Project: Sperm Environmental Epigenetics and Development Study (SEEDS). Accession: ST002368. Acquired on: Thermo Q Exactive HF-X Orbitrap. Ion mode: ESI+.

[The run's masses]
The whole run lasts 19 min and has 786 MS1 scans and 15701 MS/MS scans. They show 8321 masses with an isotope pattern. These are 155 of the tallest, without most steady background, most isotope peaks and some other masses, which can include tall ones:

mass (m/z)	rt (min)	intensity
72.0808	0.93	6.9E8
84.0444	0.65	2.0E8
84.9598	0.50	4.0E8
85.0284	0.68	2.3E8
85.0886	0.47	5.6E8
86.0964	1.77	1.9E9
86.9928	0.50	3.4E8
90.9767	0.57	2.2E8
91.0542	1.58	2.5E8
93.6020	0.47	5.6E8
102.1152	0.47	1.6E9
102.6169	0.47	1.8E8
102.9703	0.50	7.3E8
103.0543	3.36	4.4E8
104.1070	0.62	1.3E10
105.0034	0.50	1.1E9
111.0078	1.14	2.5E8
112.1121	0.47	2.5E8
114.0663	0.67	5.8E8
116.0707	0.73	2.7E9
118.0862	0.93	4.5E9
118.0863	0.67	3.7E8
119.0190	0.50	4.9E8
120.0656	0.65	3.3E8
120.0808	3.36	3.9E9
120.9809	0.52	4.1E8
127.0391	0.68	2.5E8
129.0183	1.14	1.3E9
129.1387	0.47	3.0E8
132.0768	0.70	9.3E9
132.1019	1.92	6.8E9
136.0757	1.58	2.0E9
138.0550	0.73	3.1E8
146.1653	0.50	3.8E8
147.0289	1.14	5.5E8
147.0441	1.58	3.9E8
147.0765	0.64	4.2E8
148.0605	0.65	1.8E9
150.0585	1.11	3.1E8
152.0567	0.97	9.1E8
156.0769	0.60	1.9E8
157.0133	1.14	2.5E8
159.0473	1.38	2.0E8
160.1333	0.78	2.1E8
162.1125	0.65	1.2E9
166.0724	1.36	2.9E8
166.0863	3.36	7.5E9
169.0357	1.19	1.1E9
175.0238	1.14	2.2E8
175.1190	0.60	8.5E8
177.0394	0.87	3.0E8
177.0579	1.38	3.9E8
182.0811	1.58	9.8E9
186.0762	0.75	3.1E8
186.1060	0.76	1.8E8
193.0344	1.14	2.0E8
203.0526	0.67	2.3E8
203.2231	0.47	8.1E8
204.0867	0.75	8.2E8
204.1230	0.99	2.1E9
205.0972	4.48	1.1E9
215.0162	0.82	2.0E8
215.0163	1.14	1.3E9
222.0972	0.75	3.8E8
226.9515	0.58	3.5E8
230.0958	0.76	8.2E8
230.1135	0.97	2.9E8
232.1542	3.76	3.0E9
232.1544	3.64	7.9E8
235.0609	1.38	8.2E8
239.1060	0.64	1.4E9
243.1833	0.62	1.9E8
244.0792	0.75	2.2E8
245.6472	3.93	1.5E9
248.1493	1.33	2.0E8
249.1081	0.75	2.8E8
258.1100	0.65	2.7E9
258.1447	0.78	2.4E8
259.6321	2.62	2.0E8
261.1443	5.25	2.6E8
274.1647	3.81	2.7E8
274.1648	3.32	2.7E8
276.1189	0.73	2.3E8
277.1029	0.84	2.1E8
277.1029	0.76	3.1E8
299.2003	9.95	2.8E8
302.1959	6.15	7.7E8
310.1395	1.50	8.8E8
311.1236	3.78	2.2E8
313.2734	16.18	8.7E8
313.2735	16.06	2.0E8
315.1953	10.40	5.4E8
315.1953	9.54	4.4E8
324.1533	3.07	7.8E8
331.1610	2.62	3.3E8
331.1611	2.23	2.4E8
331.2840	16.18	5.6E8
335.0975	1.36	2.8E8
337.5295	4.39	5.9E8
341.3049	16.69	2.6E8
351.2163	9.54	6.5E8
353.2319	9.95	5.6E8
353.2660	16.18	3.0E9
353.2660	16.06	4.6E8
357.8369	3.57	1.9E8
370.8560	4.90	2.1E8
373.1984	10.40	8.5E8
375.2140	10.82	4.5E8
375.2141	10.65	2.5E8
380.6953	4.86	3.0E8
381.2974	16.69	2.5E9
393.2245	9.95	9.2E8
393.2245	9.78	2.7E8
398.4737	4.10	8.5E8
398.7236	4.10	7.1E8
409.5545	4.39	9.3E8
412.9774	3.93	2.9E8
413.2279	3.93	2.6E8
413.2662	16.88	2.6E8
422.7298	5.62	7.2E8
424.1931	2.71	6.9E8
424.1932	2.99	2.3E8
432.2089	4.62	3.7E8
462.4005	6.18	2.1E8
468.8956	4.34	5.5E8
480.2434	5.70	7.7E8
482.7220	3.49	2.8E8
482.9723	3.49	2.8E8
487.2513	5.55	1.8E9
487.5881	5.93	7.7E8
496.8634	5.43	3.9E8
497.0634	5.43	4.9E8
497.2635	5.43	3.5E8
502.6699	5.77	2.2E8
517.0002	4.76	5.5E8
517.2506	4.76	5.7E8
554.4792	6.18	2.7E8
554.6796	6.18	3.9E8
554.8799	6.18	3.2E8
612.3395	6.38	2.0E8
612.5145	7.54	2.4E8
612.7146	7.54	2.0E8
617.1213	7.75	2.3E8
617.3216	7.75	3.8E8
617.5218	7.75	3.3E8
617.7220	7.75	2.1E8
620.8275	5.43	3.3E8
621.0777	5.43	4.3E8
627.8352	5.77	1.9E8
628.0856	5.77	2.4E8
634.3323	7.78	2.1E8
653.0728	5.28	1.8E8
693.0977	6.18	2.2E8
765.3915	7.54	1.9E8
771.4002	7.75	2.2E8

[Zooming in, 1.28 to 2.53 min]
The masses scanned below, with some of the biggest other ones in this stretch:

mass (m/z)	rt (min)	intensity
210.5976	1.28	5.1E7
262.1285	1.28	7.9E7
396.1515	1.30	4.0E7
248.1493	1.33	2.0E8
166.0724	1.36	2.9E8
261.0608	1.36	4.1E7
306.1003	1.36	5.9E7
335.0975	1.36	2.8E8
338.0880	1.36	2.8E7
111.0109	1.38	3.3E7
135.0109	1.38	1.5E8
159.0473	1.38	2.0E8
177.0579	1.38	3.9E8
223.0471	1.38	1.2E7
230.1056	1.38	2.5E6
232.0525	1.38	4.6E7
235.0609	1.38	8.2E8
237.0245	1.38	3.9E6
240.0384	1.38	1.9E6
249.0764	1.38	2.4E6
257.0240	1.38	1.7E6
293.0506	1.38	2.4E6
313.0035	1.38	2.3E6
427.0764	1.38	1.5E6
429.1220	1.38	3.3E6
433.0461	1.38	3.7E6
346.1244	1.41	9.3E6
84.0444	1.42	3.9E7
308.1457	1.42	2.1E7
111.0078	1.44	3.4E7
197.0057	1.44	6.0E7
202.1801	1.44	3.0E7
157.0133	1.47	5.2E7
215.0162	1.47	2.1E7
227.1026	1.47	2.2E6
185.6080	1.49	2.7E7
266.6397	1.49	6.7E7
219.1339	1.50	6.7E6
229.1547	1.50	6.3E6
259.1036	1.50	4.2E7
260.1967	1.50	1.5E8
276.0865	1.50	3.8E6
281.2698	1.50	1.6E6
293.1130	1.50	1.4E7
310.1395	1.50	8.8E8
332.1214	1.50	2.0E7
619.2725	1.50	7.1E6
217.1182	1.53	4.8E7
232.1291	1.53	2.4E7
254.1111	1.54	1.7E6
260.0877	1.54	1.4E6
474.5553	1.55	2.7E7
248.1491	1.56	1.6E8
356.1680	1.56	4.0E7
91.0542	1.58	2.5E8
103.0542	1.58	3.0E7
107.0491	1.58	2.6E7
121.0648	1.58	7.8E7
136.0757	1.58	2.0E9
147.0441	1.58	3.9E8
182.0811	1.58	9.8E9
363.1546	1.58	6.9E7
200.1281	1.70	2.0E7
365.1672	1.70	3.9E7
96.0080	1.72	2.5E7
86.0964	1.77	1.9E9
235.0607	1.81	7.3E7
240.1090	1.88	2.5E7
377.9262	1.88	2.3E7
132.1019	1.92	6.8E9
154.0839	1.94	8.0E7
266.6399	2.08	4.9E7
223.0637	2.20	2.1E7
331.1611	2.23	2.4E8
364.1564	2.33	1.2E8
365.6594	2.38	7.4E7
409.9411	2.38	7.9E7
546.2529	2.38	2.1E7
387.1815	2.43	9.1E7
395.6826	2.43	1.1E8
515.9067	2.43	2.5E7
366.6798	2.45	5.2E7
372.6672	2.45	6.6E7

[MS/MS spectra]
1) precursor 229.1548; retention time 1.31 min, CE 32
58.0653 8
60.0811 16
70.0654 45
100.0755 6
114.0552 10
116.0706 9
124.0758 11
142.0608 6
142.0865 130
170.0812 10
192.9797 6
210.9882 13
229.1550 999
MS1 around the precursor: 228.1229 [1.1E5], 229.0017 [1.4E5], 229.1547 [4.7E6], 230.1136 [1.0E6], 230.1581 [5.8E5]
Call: [M]+ of C11H21N2O3, probably Tmap, CC(C(=O)N1CCCC1C(=O)[O-])[N+](C)(C)C. (p = 0.70). Likely class: Carboxylic acids and derivatives.
Fragment ions: m/z 58.0653 C3H8N+; m/z 60.0811 C3H10N+ protonated trimethylamine; m/z 70.0654 C4H8N+ pyrrolinium (proline/pyrrolidine immonium); m/z 100.0755 C5H10NO+; m/z 114.0552 C5H8NO2+; m/z 116.0706 C5H10NO2+; m/z 124.0758 C7H10NO+; m/z 142.0865 C7H12NO2+ (C4H9NO lost); m/z 170.0812 C8H12NO3+ (C3H9N lost); m/z 229.1550 C11H21N2O3+ precursor
Candidates for C11H20N2O3 [M]+, with the chance of each: Tmap, CC(C(=O)N1CCCC1C(=O)[O-])[N+](C)(C)C (70%); something else (30%)

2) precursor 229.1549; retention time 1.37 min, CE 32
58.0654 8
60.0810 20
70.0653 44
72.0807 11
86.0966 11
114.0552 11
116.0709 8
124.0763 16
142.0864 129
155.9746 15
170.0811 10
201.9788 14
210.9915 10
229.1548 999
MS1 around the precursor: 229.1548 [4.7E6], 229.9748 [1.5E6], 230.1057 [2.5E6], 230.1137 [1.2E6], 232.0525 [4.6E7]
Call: [M]+ of C11H21N2O3; best candidate, uncertain: Tmap, CC(C(=O)N1CCCC1C(=O)[O-])[N+](C)(C)C. (p = 0.68). Likely class: Carboxylic acids and derivatives.
Fragment ions: m/z 58.0654 C3H8N+; m/z 60.0810 C3H10N+; m/z 70.0653 C4H8N+; m/z 72.0807 C4H10N+; m/z 86.0966 C5H12N+; m/z 114.0552 C5H8NO2+; m/z 116.0709 C5H10NO2+; m/z 124.0763 C7H10NO+; m/z 142.0864 C7H12NO2+ (C4H9NO lost); m/z 170.0811 C8H12NO3+ (C3H9N lost); m/z 229.1548 C11H21N2O3+ precursor
Candidates for C11H20N2O3 [M]+, with the chance of each: Tmap, CC(C(=O)N1CCCC1C(=O)[O-])[N+](C)(C)C (68%); something else (32%)

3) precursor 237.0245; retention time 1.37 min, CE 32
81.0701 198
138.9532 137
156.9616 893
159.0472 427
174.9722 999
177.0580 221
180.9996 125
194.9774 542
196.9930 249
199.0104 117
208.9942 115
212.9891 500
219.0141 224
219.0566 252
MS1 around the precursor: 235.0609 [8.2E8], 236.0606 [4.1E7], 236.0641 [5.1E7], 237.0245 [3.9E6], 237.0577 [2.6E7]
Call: Probably not a sample metabolite as such: iron adduct ion, FeC7H17O3S+. (p = 0.84) The spectrum may be mixed.

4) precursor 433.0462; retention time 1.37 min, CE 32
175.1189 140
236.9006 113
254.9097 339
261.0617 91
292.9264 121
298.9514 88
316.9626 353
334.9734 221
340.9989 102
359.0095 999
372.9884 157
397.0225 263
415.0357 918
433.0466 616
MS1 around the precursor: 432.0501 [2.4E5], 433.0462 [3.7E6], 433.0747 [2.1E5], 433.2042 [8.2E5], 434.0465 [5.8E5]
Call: Mass differences fit H2O to 415.0357. No formula scored well. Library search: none.

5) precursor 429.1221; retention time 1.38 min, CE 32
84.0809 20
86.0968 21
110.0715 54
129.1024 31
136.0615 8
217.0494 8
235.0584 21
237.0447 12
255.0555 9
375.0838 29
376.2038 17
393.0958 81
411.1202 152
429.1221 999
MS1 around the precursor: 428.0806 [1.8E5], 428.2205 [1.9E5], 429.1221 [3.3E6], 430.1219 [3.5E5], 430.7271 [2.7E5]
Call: By mass alone: 136.0615 C5H6N5+, 129.1024 C6H13N2O+, 110.0715 C5H8N3+, 86.0968 C5H12N+, 84.0809 C5H10N+. No formula scored well. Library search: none.

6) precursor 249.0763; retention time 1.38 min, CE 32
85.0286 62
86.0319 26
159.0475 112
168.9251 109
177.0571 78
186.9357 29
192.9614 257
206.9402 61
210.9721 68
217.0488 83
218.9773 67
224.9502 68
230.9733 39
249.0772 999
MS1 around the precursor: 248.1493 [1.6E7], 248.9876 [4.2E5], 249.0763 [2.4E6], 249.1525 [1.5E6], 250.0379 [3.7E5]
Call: By mass alone: 85.0286 C4H5O2+. No formula scored well. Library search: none.

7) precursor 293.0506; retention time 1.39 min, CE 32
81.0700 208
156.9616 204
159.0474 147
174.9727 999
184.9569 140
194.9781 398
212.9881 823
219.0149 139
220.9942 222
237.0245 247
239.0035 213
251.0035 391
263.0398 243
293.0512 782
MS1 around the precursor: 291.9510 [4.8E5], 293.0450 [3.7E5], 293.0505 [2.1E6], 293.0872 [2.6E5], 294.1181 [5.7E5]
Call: Ion formula probably C10H13O10+. Another ion of the same compound would help confirm this. (p = 0.52).
Fragment ions: m/z 81.0700 C6H9+; m/z 237.0245 C7H9O9+ (C3H4O lost); m/z 239.0035 C6H7O10+ (C4H6 lost); m/z 251.0035 C7H7O10+ (C3H6 lost); m/z 263.0398 C9H11O9+ (CH2O lost); m/z 293.0512 C10H13O10+ precursor

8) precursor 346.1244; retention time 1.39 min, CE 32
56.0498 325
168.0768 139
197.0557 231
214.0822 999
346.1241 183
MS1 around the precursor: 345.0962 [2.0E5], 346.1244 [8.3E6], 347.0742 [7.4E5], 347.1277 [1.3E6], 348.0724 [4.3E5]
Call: [M+H]+ of C13H19N3O8; best candidate, uncertain: 3-(3-amino-3-carboxypropyl)uridine, NC(CCn1c(=O)ccn(C2OC(CO)C(O)C2O)c1=O)C(=O)O. (p = 0.66).
Fragment ions: m/z 56.0498 C3H6N+; m/z 168.0768 C7H10N3O2+; m/z 197.0557 C8H9N2O4+; m/z 214.0822 C8H12N3O4+; m/z 346.1241 C13H20N3O8+ precursor
Candidates for C13H19N3O8 [M+H]+, with the chance of each: 3-(3-amino-3-carboxypropyl)uridine, NC(CCn1c(=O)ccn(C2OC(CO)C(O)C2O)c1=O)C(=O)O (66%); something else (34%)

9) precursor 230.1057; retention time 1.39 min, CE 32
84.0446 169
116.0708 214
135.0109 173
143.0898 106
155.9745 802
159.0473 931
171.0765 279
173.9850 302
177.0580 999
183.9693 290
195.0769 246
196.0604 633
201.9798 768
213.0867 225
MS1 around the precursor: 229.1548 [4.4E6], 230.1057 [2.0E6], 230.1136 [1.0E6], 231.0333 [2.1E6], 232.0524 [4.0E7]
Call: By mass alone: 84.0446 C4H6NO+. No formula scored well. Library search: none. The spectrum may be mixed.

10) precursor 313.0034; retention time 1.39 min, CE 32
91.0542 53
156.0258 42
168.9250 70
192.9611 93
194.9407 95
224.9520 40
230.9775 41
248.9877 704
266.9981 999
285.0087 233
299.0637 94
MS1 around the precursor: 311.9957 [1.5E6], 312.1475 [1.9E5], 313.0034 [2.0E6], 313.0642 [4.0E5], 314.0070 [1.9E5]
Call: Reads as siloxane background ion. (p = 0.95)

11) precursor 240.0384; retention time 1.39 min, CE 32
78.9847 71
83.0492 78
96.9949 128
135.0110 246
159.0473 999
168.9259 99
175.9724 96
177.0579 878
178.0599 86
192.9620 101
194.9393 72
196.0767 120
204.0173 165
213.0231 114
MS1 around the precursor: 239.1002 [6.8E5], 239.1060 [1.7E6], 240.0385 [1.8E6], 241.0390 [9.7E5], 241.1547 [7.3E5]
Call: Mass differences fit 2 H2O to 204.0173. No formula scored well. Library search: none.

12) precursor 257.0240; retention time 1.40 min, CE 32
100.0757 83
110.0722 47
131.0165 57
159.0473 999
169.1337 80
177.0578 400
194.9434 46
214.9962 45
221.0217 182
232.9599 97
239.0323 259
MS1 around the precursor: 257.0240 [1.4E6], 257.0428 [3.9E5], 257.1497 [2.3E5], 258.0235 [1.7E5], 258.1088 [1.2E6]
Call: Mass differences fit HPO3 to 177.0578, H3PO4 to 159.0473. No formula scored well. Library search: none.

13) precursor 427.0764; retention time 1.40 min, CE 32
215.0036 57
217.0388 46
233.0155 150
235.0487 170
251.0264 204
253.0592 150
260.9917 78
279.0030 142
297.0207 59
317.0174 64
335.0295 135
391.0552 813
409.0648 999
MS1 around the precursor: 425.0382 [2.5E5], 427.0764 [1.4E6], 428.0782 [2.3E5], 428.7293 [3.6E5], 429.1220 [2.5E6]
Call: Mass differences fit 2 H2O to 391.0552. No formula scored well. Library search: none.

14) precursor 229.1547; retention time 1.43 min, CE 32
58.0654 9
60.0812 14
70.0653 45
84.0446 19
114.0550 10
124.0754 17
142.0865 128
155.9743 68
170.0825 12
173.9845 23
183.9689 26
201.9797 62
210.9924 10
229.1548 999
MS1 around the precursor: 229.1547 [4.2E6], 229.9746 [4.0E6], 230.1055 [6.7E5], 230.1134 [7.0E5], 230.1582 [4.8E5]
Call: Ion formula probably C11H21N2O3+. (p = 0.87). Likely class: Carboxylic acids and derivatives.
Fragment ions: m/z 58.0654 C3H8N+; m/z 60.0812 C3H10N+; m/z 70.0653 C4H8N+; m/z 84.0446 C4H6NO+; m/z 114.0550 C5H8NO2+; m/z 124.0754 C7H10NO+; m/z 142.0865 C7H12NO2+ (C4H9NO lost); m/z 229.1548 C11H21N2O3+ precursor

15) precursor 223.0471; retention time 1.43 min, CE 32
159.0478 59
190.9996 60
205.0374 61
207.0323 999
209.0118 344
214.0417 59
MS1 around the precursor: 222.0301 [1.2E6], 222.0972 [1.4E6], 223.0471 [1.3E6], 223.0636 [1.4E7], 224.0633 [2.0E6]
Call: Reads as metal adduct ion. (p = 0.95) The spectrum may be mixed.

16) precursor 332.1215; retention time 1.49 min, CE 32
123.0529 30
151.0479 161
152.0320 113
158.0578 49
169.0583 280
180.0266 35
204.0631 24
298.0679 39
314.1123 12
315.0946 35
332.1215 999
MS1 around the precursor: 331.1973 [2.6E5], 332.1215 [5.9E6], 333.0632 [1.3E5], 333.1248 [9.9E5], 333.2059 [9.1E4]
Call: Likely tyrosylglutamine, NC(=O)CCC(NC(=O)C(N)Cc1ccc(O)cc1)C(=O)O or a close isomer (C14H19N3O5, [M+Na]+). (p = 0.74). Likely class: Carboxylic acids and derivatives.
Fragment ions: m/z 123.0529 C4H8N2NaO+; m/z 151.0479 C5H8N2NaO2+; m/z 152.0320 C5H7NNaO3+; m/z 158.0578 C8H9NNaO+; m/z 169.0583 C5H10N2NaO3+; m/z 180.0266 C6H7NNaO4+; m/z 204.0631 C9H11NNaO3+; m/z 314.1123 C14H17N3NaO4+ (H2O lost); m/z 315.0946 C14H16N2NaO5+ (NH3 lost); m/z 332.1215 C14H19N3NaO5+ precursor

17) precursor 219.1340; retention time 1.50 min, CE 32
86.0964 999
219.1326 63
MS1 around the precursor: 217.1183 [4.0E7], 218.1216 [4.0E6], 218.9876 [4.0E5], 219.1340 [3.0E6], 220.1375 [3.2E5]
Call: Composition C9H19N2O4+; not identified further. (p = 0.99).
Fragment ions: m/z 86.0964 C5H12N+; m/z 219.1326 C9H19N2O4+ precursor

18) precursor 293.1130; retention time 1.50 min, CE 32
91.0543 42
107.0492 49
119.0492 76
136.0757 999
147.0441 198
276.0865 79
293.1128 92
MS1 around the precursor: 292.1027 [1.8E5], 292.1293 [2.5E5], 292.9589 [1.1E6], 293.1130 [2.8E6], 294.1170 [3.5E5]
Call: Likely formula C14H16N2O5 ([M+H]+, ion C14H17N2O5+). (p = 0.75).
Fragment ions: m/z 91.0543 C7H7+; m/z 107.0492 C7H7O+; m/z 119.0492 C8H7O+; m/z 136.0757 C8H10NO+; m/z 147.0441 C9H7O2+; m/z 276.0865 C14H14NO5+ (NH3 lost); m/z 293.1128 C14H17N2O5+ precursor
Candidates, with the chance of each: NC(Cc1ccc(O)cc1)C(=O)N1C(=O)CCC1C(=O)O as [M+H]+ (in silico) (14%); tyrosylglutamic acid, NC(Cc1ccc(O)cc1)C(=O)NC(CCC(=O)O)C(=O)O as [M+H-H2O]+ (12%); something else (74%)

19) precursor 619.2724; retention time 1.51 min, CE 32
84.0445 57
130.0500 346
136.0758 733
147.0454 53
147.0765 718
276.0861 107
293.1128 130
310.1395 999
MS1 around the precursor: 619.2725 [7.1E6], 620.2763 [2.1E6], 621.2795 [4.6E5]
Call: Comes out with scan 16, and the two masses fit one molecule, C14H19N3O5, as [M+Na]+ there and [2M+H]+ here. The ion is then C28H39N6O10+.
Fragment ions: m/z 84.0445 C4H6NO+; m/z 130.0500 C5H8NO3+; m/z 136.0758 C8H10NO+; m/z 147.0765 C5H11N2O3+; m/z 276.0861 C14H14NO5+; m/z 293.1128 C14H17N2O5+; m/z 310.1395 C14H20N3O5+

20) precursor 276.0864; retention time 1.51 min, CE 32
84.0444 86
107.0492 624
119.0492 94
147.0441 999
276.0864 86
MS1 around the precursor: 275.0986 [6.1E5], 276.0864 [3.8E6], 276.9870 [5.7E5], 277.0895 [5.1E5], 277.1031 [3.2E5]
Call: Appears at about the same time as scan 18, and together they fit one molecule, C14H16N2O5, as [M+H]+ there and [M+H-NH3]+ here. So this ion is probably C14H14NO5+.
Fragment ions: m/z 84.0444 C4H6NO+; m/z 107.0492 C7H7O+; m/z 119.0492 C8H7O+; m/z 147.0441 C9H7O2+; m/z 276.0864 C14H14NO5+ precursor
Candidates for C14H15NO6 [M+H-H2O]+, with the chance of each: O=C(O)CCC(NC(=O)C=Cc1ccc(O)cc1)C(=O)O (11%); O=C(O)C1CCC(=O)N1C(Cc1ccc(O)cc1)C(=O)O (in silico) (3%); something else (86%)

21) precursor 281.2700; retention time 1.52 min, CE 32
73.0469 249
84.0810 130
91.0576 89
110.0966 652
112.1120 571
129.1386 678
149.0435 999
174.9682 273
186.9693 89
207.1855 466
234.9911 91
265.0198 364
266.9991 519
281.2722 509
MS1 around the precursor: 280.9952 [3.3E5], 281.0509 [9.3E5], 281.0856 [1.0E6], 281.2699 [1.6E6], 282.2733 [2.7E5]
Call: By mass alone: 129.1386 C7H17N2+, 112.1120 C7H14N+, 110.0966 C7H12N+, 84.0810 C5H10N+. No formula scored well. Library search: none. The spectrum may be mixed.

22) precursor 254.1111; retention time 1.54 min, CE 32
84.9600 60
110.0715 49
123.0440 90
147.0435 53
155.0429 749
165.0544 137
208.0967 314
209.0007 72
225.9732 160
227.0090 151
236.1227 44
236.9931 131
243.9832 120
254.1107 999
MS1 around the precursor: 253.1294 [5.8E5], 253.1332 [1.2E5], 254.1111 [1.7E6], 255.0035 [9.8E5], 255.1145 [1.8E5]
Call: Likely formula C9H17N3O4 ([M+Na]+, ion C9H17N3NaO4+). (p = 0.93). Likely class: Carboxylic acids and derivatives. Another ion of the same compound would help confirm this.
Fragment ions: m/z 110.0715 C5H8N3+; m/z 123.0440 C7H7O2+; m/z 155.0429 C4H8N2NaO3+ (C5H9NO lost); m/z 254.1107 C9H17N3NaO4+ precursor

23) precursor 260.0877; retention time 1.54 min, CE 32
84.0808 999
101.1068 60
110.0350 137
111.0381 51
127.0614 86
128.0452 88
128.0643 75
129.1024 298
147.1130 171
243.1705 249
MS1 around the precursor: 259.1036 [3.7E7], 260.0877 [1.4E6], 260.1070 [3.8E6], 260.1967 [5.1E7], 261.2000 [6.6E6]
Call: Likely formula C9H13N3O6 ([M+H]+, ion C9H14N3O6+). (p = 0.99).
Fragment ions: m/z 84.0808 C5H10N+; m/z 110.0350 C4H4N3O+; m/z 128.0452 C4H6N3O2+; m/z 129.1024 C6H13N2O+
Candidates for C9H13N3O6 [M+H]+, with the chance of each: Nc1c(C(=O)O)ncn1C1OC(CO)C(O)C1O (32%); something else (68%)

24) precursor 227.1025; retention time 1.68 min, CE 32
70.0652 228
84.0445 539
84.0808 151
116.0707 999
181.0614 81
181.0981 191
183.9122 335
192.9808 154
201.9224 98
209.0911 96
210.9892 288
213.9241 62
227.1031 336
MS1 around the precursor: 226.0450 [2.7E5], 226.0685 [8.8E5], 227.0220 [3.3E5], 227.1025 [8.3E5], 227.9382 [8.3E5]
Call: Composition C10H15N2O4+; not identified further. (p = 1.00). Likely class: Carboxylic acids and derivatives.
Fragment ions: m/z 70.0652 C4H8N+; m/z 84.0445 C4H6NO+; m/z 84.0808 C5H10N+; m/z 116.0707 C5H10NO2+; m/z 181.0614 C8H9N2O3+ (C2H6O lost); m/z 181.0981 C9H13N2O2+ (CH2O2 lost); m/z 227.1031 C10H15N2O4+ precursor

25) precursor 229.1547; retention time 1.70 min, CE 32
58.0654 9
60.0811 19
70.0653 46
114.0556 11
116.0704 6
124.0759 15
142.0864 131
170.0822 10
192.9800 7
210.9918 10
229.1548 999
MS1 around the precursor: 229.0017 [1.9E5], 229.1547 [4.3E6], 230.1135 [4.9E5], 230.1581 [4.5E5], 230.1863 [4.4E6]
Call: Composition C11H21N2O3+; not identified further. (p = 0.99). Likely class: Carboxylic acids and derivatives.
Fragment ions: m/z 58.0654 C3H8N+; m/z 60.0811 C3H10N+; m/z 70.0653 C4H8N+; m/z 114.0556 C5H8NO2+; m/z 116.0704 C5H10NO2+; m/z 124.0759 C7H10NO+; m/z 142.0864 C7H12NO2+ (C4H9NO lost); m/z 170.0822 C8H12NO3+ (C3H9N lost); m/z 229.1548 C11H21N2O3+ precursor

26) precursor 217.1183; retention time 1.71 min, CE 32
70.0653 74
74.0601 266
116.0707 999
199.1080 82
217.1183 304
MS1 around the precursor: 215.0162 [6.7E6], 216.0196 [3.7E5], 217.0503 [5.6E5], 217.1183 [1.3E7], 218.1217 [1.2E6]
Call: H-thr-pro-oh, C9H16N2O4, [M+H]+, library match (level 2). SMILES CC(O)C(N)C(=O)N1CCCC1C(=O)O.
Fragment ions: m/z 70.0653 C4H8N+ pyrrolinium (proline/pyrrolidine immonium); m/z 74.0601 C3H8NO+; m/z 116.0707 C5H10NO2+ (*N1CCCC1C(=O)O); m/z 199.1080 C9H15N2O3+ (H2O lost); m/z 217.1183 C9H17N2O4+ precursor

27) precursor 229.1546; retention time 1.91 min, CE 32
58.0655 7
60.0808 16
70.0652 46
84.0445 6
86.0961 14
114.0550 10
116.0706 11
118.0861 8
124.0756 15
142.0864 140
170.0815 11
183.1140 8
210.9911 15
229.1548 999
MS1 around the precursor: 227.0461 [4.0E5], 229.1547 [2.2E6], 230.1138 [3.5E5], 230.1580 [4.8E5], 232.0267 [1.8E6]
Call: [M]+ of C11H21N2O3; best candidate, uncertain: Tmap, CC(C(=O)N1CCCC1C(=O)[O-])[N+](C)(C)C. (p = 0.69). Likely class: Carboxylic acids and derivatives.
Fragment ions: m/z 58.0655 C3H8N+; m/z 60.0808 C3H10N+; m/z 70.0652 C4H8N+; m/z 84.0445 C4H6NO+; m/z 86.0961 C5H12N+; m/z 114.0550 C5H8NO2+; m/z 116.0706 C5H10NO2+; m/z 118.0861 C5H12NO2+; m/z 124.0756 C7H10NO+; m/z 142.0864 C7H12NO2+ (C4H9NO lost); m/z 170.0815 C8H12NO3+ (C3H9N lost); m/z 229.1548 C11H21N2O3+ precursor
Candidates for C11H20N2O3 [M]+, with the chance of each: Tmap, CC(C(=O)N1CCCC1C(=O)[O-])[N+](C)(C)C (69%); something else (31%)

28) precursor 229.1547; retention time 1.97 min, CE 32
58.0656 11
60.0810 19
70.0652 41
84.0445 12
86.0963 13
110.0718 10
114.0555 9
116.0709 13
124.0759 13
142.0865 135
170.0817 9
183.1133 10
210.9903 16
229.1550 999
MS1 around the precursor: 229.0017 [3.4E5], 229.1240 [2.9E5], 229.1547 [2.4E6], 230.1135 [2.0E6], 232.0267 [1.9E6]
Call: [M]+ of C11H21N2O3; best candidate, uncertain: Tmap, CC(C(=O)N1CCCC1C(=O)[O-])[N+](C)(C)C. (p = 0.67).
Fragment ions: m/z 58.0656 C3H8N+; m/z 60.0810 C3H10N+; m/z 70.0652 C4H8N+; m/z 84.0445 C4H6NO+; m/z 86.0963 C5H12N+; m/z 114.0555 C5H8NO2+; m/z 116.0709 C5H10NO2+; m/z 124.0759 C7H10NO+; m/z 142.0865 C7H12NO2+ (C4H9NO lost); m/z 170.0817 C8H12NO3+ (C3H9N lost); m/z 183.1133 C9H15N2O2+ (C2H6O lost); m/z 229.1550 C11H21N2O3+ precursor
Candidates for C11H20N2O3 [M]+, with the chance of each: Tmap, CC(C(=O)N1CCCC1C(=O)[O-])[N+](C)(C)C (67%); something else (33%)

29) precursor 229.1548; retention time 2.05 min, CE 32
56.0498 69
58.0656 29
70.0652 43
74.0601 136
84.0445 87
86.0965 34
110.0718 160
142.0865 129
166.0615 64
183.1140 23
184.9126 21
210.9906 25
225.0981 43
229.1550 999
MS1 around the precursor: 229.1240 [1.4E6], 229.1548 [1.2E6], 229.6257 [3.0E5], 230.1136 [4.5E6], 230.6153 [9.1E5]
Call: Ion formula probably C11H21N2O3+. (p = 0.76) The spectrum may be mixed.
Fragment ions: m/z 56.0498 C3H6N+; m/z 58.0656 C3H8N+; m/z 70.0652 C4H8N+; m/z 74.0601 C3H8NO+; m/z 84.0445 C4H6NO+; m/z 86.0965 C5H12N+; m/z 142.0865 C7H12NO2+ (C4H9NO lost); m/z 229.1550 C11H21N2O3+ precursor

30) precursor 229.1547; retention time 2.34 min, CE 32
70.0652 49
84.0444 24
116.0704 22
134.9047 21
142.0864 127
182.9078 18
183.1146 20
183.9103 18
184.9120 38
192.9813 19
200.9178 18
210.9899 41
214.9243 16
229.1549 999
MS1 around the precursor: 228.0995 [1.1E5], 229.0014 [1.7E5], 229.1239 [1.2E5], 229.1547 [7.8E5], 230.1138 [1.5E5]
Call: [M]+ of C11H21N2O3; best candidate, uncertain: Tmap, CC(C(=O)N1CCCC1C(=O)[O-])[N+](C)(C)C. (p = 0.68).
Fragment ions: m/z 70.0652 C4H8N+; m/z 84.0444 C4H6NO+; m/z 116.0704 C5H10NO2+; m/z 142.0864 C7H12NO2+ (C4H9NO lost); m/z 229.1549 C11H21N2O3+ precursor
Candidates for C11H20N2O3 [M]+, with the chance of each: Tmap, CC(C(=O)N1CCCC1C(=O)[O-])[N+](C)(C)C (68%); something else (32%)

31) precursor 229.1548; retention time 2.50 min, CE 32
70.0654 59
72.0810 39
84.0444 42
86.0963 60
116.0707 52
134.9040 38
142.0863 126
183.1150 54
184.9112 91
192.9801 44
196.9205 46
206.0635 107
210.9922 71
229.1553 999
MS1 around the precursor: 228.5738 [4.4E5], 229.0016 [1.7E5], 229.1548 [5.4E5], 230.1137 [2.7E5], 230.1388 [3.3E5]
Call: Composition C11H21N2O3+; not identified further. A better scan would help confirm this. The spectrum may be mixed.

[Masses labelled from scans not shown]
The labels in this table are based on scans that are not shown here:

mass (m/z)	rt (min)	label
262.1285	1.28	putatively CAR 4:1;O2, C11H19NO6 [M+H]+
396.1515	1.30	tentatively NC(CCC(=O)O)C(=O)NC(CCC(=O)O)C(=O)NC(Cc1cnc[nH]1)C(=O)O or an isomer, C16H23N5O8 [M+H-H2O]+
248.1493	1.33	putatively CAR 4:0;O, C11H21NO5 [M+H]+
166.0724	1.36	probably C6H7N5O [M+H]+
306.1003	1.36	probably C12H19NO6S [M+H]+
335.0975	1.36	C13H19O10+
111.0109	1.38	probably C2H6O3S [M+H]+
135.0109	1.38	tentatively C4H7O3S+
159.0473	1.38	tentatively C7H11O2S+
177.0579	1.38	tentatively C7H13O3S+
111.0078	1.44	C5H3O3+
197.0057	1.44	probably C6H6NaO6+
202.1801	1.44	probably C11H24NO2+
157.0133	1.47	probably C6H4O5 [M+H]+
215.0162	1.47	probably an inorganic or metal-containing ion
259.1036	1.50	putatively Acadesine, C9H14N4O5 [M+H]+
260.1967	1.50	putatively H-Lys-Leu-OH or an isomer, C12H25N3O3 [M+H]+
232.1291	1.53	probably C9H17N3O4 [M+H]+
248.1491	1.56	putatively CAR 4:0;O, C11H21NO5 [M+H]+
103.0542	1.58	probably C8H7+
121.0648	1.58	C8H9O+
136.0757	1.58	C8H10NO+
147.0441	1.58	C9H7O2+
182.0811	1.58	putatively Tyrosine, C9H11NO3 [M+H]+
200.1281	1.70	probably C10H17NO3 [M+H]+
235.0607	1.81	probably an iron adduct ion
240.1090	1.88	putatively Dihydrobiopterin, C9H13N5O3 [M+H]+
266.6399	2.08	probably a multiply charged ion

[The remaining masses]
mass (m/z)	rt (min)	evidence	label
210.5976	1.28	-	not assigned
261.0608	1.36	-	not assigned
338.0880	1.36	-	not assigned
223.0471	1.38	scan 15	probably a metal adduct ion
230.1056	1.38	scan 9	not assigned
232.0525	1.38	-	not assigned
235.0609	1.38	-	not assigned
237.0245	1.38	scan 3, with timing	probably an in-source fragment of the molecule that gives 293.0506 (tentatively C10H13O10+)
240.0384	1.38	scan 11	not assigned
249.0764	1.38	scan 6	not assigned
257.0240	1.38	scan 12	not assigned
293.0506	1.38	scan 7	tentatively C10H13O10+
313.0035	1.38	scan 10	probably a siloxane background ion
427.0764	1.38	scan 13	not assigned
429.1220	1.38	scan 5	not assigned
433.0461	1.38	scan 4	not assigned
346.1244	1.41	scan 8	tentatively 3-(3-amino-3-carboxypropyl)uridine, C13H19N3O8 [M+H]+
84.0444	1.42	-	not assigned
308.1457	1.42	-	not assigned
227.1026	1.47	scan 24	C10H15N2O4+
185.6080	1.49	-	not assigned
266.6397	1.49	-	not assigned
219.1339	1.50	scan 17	C9H19N2O4+
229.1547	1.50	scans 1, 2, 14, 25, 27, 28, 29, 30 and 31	likely Tmap, C11H21N2O3 [M]+
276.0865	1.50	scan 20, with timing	probably [M+H-NH3]+ of the molecule that gives 293.1130 (C14H16N2O5)
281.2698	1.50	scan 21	not assigned
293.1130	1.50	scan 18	probably C14H16N2O5 [M+H]+
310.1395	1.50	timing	probably [M+H]+ of the molecule that gives 332.1214 (likely tyrosylglutamine or an isomer)
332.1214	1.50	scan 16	likely tyrosylglutamine or an isomer, C14H19N3O5 [M+Na]+
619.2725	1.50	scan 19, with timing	probably [2M+H]+ of the molecule that gives 332.1214 (likely tyrosylglutamine or an isomer)
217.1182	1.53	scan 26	putatively H-thr-pro-oh, C9H16N2O4 [M+H]+
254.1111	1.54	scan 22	probably C9H17N3O4 [M+Na]+
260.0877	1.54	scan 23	probably C9H13N3O6 [M+H]+
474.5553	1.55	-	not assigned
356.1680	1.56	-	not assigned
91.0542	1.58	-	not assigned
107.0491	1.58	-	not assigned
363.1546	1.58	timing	probably [2M+H]+ of the molecule that gives 182.0811 (putatively Tyrosine)
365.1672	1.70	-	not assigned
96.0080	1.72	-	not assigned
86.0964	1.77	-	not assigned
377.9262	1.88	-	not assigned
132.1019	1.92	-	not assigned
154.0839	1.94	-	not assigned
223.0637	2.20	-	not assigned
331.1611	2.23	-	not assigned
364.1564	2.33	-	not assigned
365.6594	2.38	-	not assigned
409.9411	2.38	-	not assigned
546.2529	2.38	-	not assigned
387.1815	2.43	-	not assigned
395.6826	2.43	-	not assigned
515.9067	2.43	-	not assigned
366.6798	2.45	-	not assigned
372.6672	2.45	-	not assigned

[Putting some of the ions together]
- At 1.50 min, 3 masses probably come from one molecule, likely tyrosylglutamine or an isomer (C14H19N3O5): 332.1214 [M+Na]+, 310.1395 [M+H]+ and 619.2725 [2M+H]+.
- At 1.50 min, 2 masses probably come from one molecule, C14H16N2O5: 293.1130 [M+H]+ and 276.0865 [M+H-NH3]+.
- At 1.58 min, 2 masses probably come from one molecule, putatively Tyrosine (C9H11NO3): 182.0811 [M+H]+ and 363.1546 [2M+H]+.